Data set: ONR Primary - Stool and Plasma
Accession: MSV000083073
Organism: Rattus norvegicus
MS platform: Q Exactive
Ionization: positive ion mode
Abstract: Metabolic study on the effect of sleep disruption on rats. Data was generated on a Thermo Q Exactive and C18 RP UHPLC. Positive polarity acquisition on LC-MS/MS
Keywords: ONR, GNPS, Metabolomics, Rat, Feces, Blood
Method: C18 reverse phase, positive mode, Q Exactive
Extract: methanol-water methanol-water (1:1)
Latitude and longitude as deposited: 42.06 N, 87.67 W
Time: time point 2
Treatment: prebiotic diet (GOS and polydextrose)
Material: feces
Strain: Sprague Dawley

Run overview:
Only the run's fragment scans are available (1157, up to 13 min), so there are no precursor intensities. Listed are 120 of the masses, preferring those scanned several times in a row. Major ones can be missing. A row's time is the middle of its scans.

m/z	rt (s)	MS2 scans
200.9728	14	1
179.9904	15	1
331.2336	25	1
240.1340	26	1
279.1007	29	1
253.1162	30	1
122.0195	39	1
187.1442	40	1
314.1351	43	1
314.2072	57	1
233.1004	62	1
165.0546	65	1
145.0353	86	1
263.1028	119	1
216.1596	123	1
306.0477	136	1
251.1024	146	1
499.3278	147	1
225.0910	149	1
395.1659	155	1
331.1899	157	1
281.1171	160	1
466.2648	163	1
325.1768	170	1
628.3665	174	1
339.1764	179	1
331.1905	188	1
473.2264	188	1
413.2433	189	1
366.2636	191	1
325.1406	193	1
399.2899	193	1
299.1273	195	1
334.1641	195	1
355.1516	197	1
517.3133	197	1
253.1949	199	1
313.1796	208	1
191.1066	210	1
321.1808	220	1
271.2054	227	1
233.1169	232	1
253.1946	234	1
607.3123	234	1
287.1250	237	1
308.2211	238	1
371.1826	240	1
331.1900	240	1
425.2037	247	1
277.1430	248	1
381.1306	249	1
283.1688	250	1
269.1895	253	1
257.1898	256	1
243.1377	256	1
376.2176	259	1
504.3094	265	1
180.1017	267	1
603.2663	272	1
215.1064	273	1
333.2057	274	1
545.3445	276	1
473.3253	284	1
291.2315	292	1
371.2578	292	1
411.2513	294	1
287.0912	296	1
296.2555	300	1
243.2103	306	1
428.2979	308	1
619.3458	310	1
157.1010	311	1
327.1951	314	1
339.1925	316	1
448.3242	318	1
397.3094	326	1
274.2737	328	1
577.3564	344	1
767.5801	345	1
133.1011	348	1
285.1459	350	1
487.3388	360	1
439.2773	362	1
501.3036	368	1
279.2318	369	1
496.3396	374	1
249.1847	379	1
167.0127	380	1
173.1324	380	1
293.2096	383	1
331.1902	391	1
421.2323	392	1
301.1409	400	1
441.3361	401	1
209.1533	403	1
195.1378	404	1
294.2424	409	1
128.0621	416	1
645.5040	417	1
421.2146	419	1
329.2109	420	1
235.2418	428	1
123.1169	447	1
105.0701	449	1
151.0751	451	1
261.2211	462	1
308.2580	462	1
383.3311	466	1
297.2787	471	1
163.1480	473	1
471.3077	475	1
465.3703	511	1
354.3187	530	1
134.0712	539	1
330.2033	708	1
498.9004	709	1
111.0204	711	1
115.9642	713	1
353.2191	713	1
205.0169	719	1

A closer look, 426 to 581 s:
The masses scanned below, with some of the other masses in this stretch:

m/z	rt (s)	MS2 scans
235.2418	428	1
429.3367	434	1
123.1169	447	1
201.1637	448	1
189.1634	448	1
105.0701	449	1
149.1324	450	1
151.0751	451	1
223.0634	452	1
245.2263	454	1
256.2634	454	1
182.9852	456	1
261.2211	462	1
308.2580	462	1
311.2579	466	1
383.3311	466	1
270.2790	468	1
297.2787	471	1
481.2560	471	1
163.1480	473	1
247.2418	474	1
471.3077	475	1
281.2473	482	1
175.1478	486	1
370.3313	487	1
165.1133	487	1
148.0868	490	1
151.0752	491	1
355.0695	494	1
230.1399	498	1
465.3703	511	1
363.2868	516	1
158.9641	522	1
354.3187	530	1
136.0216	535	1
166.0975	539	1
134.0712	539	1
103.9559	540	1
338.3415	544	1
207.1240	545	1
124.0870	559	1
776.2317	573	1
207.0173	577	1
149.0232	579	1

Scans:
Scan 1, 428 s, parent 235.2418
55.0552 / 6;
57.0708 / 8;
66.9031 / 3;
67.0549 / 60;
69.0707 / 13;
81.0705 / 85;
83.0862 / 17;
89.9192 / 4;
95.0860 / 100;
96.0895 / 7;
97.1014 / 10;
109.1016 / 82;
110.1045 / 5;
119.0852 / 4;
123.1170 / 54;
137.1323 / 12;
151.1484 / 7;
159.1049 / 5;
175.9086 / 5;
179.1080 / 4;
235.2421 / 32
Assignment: Composition C17H31+; not identified further. Estimated probability 1.00.
Fragment ions:
- m/z 55.0552 C4H7+
- m/z 57.0708 C4H9+
- m/z 67.0549 C5H7+
- m/z 69.0707 C5H9+
- m/z 81.0705 C6H9+
- m/z 83.0862 C6H11+
- m/z 95.0860 C7H11+
- m/z 97.1014 C7H13+
- m/z 109.1016 C8H13+
- m/z 123.1170 C9H15+
- m/z 137.1323 C10H17+
- m/z 151.1484 C11H19+
- m/z 235.2421 precursor
Ranked candidates:
- 12% heptadeca-8,10-dien-7-ol, CCCCCCC=CC=CC(O)CCCCCC as [M+H-H2O]+
- 12% heptadeca-9,11-dien-8-ol, CCCCCC=CC=CC(O)CCCCCCC as [M+H-H2O]+
- 12% heptadeca-7,9-dien-6-ol, CCCCCCCC=CC=CC(O)CCCCC as [M+H-H2O]+
- 8% 3Z,6Z,9Z-Heptadecatriene, CCC=CCC=CCC=CCCCCCCC as [M+H]+
- 56% none of these

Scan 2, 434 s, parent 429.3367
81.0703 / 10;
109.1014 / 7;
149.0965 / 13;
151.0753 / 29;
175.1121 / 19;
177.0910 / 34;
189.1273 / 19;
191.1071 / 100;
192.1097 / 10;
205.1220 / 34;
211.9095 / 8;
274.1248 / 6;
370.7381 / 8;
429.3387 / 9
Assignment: Composition C28H45O3+; not identified further. Estimated probability 1.00.
Fragment ions:
- m/z 81.0703 C6H9+
- m/z 109.1014 C8H13+
- m/z 149.0965 C10H13O+
- m/z 151.0753 C9H11O2+
- m/z 175.1121 C12H15O+
- m/z 177.0910 C11H13O2+
- m/z 189.1273 C13H17O+
- m/z 191.1071 C12H15O2+
- m/z 205.1220 C13H17O2+
- m/z 429.3387 precursor
Ranked candidates:
- 28% 13'-Carboxy-gamma-tocopherol, Cc1c(O)cc2c(c1C)OC(C)(CCCC(C)CCCC(C)CCCC(C)C(=O)O)CC2 as [M+H-H2O]+
- 3% CC(C)=CCCC(C)=CCCC(C)=CCCC(C)(O)CCc1cc(O)c(C)c(C)c1O as [M+H]+
- 69% none of these

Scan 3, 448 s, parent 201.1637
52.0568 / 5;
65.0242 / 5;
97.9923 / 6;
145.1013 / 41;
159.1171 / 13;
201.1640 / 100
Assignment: Composition C15H21+; not identified further. Estimated probability 0.98.
Fragment ions:
- m/z 145.1013 C11H13+
- m/z 159.1171 C12H15+
- m/z 201.1640 precursor

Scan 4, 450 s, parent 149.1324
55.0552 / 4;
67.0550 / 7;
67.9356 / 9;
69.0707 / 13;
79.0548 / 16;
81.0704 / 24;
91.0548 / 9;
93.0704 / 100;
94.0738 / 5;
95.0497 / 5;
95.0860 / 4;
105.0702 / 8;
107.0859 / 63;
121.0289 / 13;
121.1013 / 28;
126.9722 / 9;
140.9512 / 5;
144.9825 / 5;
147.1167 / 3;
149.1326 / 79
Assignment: Composition C11H17+; not identified further. Estimated probability 1.00.
Fragment ions:
- m/z 55.0552 C4H7+
- m/z 67.0550 C5H7+
- m/z 69.0707 C5H9+
- m/z 79.0548 C6H7+
- m/z 81.0704 C6H9+
- m/z 91.0548 C7H7+
- m/z 93.0704 C7H9+
- m/z 105.0702 C8H9+
- m/z 107.0859 C8H11+
- m/z 121.1013 C9H13+
- m/z 149.1326 precursor

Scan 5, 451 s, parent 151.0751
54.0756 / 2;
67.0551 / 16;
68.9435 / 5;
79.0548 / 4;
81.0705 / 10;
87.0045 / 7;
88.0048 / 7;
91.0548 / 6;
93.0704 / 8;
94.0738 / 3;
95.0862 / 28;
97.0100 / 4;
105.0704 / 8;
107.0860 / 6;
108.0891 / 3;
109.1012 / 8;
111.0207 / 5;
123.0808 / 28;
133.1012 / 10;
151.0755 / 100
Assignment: Composition C9H11O2+; not identified further. Estimated probability 1.00.
Fragment ions:
- m/z 67.0551 C5H7+
- m/z 79.0548 C6H7+
- m/z 81.0705 C6H9+
- m/z 91.0548 C7H7+
- m/z 93.0704 C7H9+
- m/z 95.0862 C7H11+
- m/z 105.0704 C8H9+
- m/z 107.0860 C8H11+
- m/z 123.0808 C8H11O+
- m/z 151.0755 precursor
Ranked candidates for C9H10O2 [M+H]+:
- 12% 2-Ethyl-4-(2-furanyl)-2-propenal, CCC(C=O)=Cc1ccco1
- 6% 2-methyl-3-(3-methylfuran-2-yl)prop-2-enal, CC(C=O)=Cc1occc1C
- 82% none of these

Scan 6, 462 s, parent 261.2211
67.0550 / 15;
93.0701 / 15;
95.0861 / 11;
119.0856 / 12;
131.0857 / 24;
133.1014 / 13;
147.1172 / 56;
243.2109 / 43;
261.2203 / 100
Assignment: Composition C18H29O+; not identified further. Estimated probability 1.00.
Fragment ions:
- m/z 67.0550 C5H7+
- m/z 93.0701 C7H9+
- m/z 95.0861 C7H11+
- m/z 119.0856 C9H11+
- m/z 131.0857 C10H11+
- m/z 133.1014 C10H13+
- m/z 147.1172 C11H15+
- m/z 243.2109 C18H27+
- m/z 261.2203 precursor

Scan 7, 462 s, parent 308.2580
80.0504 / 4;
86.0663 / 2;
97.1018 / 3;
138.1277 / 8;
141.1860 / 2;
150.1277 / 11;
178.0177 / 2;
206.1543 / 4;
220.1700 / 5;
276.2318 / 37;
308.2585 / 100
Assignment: C19H34NO2+; most likely C19H33NO2 as [M+H]+. No structure assigned. Estimated probability 0.96.
Fragment ions:
- m/z 80.0504 C5H6N+
- m/z 97.1018 C7H13+
- m/z 138.1277 C9H16N+
- m/z 150.1277 C10H16N+
- m/z 206.1543 C13H20NO+
- m/z 220.1700 C14H22NO+
- m/z 276.2318 C18H30NO+
- m/z 308.2585 precursor
Ranked candidates for C19H33NO2 [M+H]+:
- 35% methyl 9-(5-pentyl-1H-pyrrol-2-yl)nonanoate, CCCCCc1ccc(CCCCCCCCC(=O)OC)[nH]1
- 3% CCCCCc1cc(CCCCCCCCC(=O)OC)c[nH]1 (in silico)
- 62% none of these

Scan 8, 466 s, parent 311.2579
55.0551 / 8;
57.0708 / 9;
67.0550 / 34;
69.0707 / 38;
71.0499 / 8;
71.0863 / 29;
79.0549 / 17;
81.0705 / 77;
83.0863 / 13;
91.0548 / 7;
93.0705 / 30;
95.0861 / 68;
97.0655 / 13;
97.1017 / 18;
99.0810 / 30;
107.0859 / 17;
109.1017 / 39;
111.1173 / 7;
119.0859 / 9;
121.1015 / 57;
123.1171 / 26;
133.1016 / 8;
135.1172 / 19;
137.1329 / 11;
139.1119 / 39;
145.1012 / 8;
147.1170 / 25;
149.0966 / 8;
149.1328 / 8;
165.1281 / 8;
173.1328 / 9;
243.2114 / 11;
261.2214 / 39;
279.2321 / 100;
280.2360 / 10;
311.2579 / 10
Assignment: Composition C19H35O3+; not identified further. Estimated probability 1.00.
Fragment ions:
- m/z 55.0551 C4H7+
- m/z 57.0708 C4H9+
- m/z 67.0550 C5H7+
- m/z 69.0707 C5H9+
- m/z 71.0499 C4H7O+
- m/z 71.0863 C5H11+
- m/z 79.0549 C6H7+
- m/z 81.0705 C6H9+
- m/z 83.0863 C6H11+
- m/z 91.0548 C7H7+
- m/z 93.0705 C7H9+
- m/z 95.0861 C7H11+
- m/z 97.0655 C6H9O+
- m/z 97.1017 C7H13+
- m/z 99.0810 C6H11O+
- m/z 107.0859 C8H11+
- m/z 109.1017 C8H13+
- m/z 111.1173 C8H15+
- m/z 119.0859 C9H11+
- m/z 121.1015 C9H13+
- m/z 123.1171 C9H15+
- m/z 133.1016 C10H13+
- m/z 135.1172 C10H15+
- m/z 137.1329 C10H17+
- m/z 139.1119 C9H15O+
- m/z 145.1012 C11H13+
- m/z 147.1170 C11H15+
- m/z 149.0966 C10H13O+
- m/z 149.1328 C11H17+
- m/z 165.1281 C11H17O+
- m/z 243.2114 C18H27+
- m/z 261.2214 C18H29O+
- m/z 279.2321 C18H31O2+
- m/z 311.2579 precursor

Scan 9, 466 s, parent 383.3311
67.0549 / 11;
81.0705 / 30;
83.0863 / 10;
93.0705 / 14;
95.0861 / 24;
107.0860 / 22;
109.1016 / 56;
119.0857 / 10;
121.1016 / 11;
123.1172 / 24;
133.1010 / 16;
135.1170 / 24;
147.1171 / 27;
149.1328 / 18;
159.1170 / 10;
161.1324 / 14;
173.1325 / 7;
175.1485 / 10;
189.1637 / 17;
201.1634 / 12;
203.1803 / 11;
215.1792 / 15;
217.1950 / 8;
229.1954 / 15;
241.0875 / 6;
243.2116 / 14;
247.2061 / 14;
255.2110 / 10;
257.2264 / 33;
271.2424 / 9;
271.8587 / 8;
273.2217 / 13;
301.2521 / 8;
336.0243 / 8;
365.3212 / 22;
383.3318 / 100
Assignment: Ion formula probably C27H43O+. Estimated probability 0.87. Likely class: Steroids and steroid derivatives.
Fragment ions:
- m/z 67.0549 C5H7+
- m/z 81.0705 C6H9+
- m/z 83.0863 C6H11+
- m/z 93.0705 C7H9+
- m/z 95.0861 C7H11+
- m/z 107.0860 C8H11+
- m/z 109.1016 C8H13+
- m/z 119.0857 C9H11+
- m/z 121.1016 C9H13+
- m/z 123.1172 C9H15+
- m/z 133.1010 C10H13+
- m/z 135.1170 C10H15+
- m/z 147.1171 C11H15+
- m/z 149.1328 C11H17+
- m/z 159.1170 C12H15+
- m/z 161.1324 C12H17+
- m/z 173.1325 C13H17+
- m/z 175.1485 C13H19+
- m/z 189.1637 C14H21+
- m/z 201.1634 C15H21+
- m/z 203.1803 C15H23+
- m/z 215.1792 C16H23+
- m/z 217.1950 C16H25+
- m/z 229.1954 C17H25+
- m/z 243.2116 C18H27+
- m/z 247.2061 C17H27O+
- m/z 255.2110 C19H27+
- m/z 257.2264 C19H29+
- m/z 271.2424 C20H31+
- m/z 273.2217 C19H29O+
- m/z 301.2521 C21H33O+
- m/z 365.3212 C27H41+
- m/z 383.3318 precursor

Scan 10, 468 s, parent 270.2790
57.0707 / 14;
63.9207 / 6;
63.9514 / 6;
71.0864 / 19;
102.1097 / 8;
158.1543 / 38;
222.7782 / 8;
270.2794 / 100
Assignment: C17H36NO+; most likely C17H35NO as [M+H]+. No structure assigned. Estimated probability 0.94.
Fragment ions:
- m/z 57.0707 C4H9+
- m/z 71.0864 C5H11+
- m/z 158.1543 C9H20NO+
- m/z 270.2794 precursor
Ranked candidates for C17H35NO [M+H]+:
- 28% N,N-bis(2-ethylhexyl)formamide, CCCCC(CC)CN(C=O)CC(CC)CCCC
- 6% N,N-dioctylformamide, CCCCCCCCN(C=O)CCCCCCCC
- 4% N-octylnonanamide, CCCCCCCCNC(=O)CCCCCCCC
- 62% none of these

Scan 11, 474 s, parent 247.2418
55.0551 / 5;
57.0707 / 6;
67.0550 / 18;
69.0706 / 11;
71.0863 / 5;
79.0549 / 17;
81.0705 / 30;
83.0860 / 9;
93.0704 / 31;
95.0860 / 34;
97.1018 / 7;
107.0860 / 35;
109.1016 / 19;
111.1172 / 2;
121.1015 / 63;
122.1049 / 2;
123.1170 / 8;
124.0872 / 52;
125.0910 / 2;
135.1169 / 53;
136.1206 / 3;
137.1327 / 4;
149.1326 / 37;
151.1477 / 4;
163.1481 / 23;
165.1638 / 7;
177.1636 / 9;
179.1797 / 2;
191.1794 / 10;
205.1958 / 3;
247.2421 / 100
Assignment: Composition C18H31+; not identified further. Estimated probability 1.00.
Fragment ions:
- m/z 55.0551 C4H7+
- m/z 57.0707 C4H9+
- m/z 67.0550 C5H7+
- m/z 69.0706 C5H9+
- m/z 71.0863 C5H11+
- m/z 79.0549 C6H7+
- m/z 81.0705 C6H9+
- m/z 83.0860 C6H11+
- m/z 93.0704 C7H9+
- m/z 95.0860 C7H11+
- m/z 97.1018 C7H13+
- m/z 107.0860 C8H11+
- m/z 109.1016 C8H13+
- m/z 121.1015 C9H13+
- m/z 123.1170 C9H15+
- m/z 135.1169 C10H15+
- m/z 137.1327 C10H17+
- m/z 149.1326 C11H17+
- m/z 151.1477 C11H19+
- m/z 163.1481 C12H19+
- m/z 165.1638 C12H21+
- m/z 177.1636 C13H21+
- m/z 191.1794 C14H23+
- m/z 205.1958 C15H25+
- m/z 247.2421 precursor

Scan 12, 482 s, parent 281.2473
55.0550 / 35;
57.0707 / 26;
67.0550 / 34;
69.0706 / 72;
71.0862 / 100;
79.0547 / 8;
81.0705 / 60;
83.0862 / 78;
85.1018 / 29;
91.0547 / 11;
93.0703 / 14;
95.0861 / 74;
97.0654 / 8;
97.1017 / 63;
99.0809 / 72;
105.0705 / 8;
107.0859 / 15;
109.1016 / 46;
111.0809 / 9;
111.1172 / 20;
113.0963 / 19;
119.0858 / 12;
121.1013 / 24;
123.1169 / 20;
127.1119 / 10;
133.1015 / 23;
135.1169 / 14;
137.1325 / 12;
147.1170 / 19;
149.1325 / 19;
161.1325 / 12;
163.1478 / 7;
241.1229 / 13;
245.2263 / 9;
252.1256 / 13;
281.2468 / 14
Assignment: Composition C18H33O2+; not identified further. Estimated probability 1.00. Likely class: Fatty Acyls.
Fragment ions:
- m/z 55.0550 C4H7+
- m/z 57.0707 C4H9+
- m/z 67.0550 C5H7+
- m/z 69.0706 C5H9+
- m/z 71.0862 C5H11+
- m/z 79.0547 C6H7+
- m/z 81.0705 C6H9+
- m/z 83.0862 C6H11+
- m/z 85.1018 C6H13+
- m/z 91.0547 C7H7+
- m/z 93.0703 C7H9+
- m/z 95.0861 C7H11+
- m/z 97.0654 C6H9O+
- m/z 97.1017 C7H13+
- m/z 99.0809 C6H11O+
- m/z 105.0705 C8H9+
- m/z 107.0859 C8H11+
- m/z 109.1016 C8H13+
- m/z 111.0809 C7H11O+
- m/z 111.1172 C8H15+
- m/z 113.0963 C7H13O+
- m/z 119.0858 C9H11+
- m/z 121.1013 C9H13+
- m/z 123.1169 C9H15+
- m/z 127.1119 C8H15O+
- m/z 133.1015 C10H13+
- m/z 135.1169 C10H15+
- m/z 137.1325 C10H17+
- m/z 147.1170 C11H15+
- m/z 149.1325 C11H17+
- m/z 163.1478 C12H19+
- m/z 245.2263 C18H29+
- m/z 281.2468 precursor

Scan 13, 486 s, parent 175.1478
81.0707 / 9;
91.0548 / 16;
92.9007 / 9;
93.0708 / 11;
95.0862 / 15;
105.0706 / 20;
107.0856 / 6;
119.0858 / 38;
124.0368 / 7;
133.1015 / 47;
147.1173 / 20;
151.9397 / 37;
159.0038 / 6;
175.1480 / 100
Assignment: Composition C13H19+; not identified further. Estimated probability 1.00.
Fragment ions:
- m/z 81.0707 C6H9+
- m/z 91.0548 C7H7+
- m/z 93.0708 C7H9+
- m/z 95.0862 C7H11+
- m/z 105.0706 C8H9+
- m/z 107.0856 C8H11+
- m/z 119.0858 C9H11+
- m/z 133.1015 C10H13+
- m/z 147.1173 C11H15+
- m/z 175.1480 precursor

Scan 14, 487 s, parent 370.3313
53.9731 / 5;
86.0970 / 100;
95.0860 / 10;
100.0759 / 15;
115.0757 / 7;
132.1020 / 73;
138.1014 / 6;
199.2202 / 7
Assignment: C22H44NO3+; most likely C22H43NO3 as [M+H]+. No structure assigned. Estimated probability 0.97.
Fragment ions:
- m/z 86.0970 C5H12N+
- m/z 95.0860 C7H11+
- m/z 100.0759 C5H10NO+
- m/z 115.0757 C6H11O2+
- m/z 132.1020 C6H14NO2+
Ranked candidates for C22H43NO3 [M+H]+:
- 15% Leu-C16:0, CCCCCCCCCCCCCCCC(=O)NC(CC(C)C)C(=O)O
- 85% none of these

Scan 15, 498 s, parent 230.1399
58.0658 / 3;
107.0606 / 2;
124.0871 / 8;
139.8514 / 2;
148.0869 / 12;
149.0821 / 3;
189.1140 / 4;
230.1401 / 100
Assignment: Composition C12H16N5+; not identified further. Estimated probability 1.00.
Fragment ions:
- m/z 58.0658 C3H8N+
- m/z 107.0606 C6H7N2+
- m/z 124.0871 C6H10N3+
- m/z 148.0869 C8H10N3+
- m/z 149.0821 C7H9N4+
- m/z 189.1140 C10H13N4+
- m/z 230.1401 precursor

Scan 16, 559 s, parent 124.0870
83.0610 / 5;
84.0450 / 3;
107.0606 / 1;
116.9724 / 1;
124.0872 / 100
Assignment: Composition C6H10N3+; not identified further. Estimated probability 1.00.
Fragment ions:
- m/z 83.0610 C4H7N2+
- m/z 107.0606 C6H7N2+
- m/z 124.0872 precursor

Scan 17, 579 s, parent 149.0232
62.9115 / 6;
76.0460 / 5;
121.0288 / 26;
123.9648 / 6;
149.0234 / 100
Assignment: Composition C8H5O3+; not identified further. Estimated probability 0.94.
Fragment ions:
- m/z 121.0288 C7H5O2+
- m/z 149.0234 precursor

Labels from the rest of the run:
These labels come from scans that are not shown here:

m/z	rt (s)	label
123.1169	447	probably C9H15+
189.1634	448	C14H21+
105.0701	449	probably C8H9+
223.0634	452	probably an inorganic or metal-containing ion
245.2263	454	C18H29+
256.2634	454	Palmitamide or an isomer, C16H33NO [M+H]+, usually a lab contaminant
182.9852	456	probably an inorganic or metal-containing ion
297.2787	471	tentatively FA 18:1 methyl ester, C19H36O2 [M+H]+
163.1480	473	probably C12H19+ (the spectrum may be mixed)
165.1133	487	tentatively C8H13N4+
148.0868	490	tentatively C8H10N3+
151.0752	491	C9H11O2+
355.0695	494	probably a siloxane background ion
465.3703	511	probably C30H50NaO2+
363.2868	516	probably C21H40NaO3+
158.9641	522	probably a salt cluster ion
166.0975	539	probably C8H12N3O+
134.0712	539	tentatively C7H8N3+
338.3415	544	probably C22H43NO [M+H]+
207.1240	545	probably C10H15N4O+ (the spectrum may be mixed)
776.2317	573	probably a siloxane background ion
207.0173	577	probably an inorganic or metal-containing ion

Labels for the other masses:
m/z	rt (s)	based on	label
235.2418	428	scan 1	C17H31+
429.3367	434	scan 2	C28H45O3+
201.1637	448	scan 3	C15H21+
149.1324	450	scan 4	C11H17+
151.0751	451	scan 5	C9H11O2+
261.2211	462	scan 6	C18H29O+
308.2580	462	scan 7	probably C19H33NO2 [M+H]+
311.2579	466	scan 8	C19H35O3+
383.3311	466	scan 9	tentatively C27H43O+
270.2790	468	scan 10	probably C17H35NO [M+H]+
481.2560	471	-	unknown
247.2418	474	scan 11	C18H31+
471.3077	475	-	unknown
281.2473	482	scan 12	C18H33O2+
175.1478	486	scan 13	C13H19+
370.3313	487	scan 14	probably C22H43NO3 [M+H]+
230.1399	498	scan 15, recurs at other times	C12H16N5+ (perhaps background, or a peak's tail)
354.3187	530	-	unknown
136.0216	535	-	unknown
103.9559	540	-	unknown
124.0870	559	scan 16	C6H10N3+
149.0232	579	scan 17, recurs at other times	C8H5O3+ (perhaps background, or a peak's tail)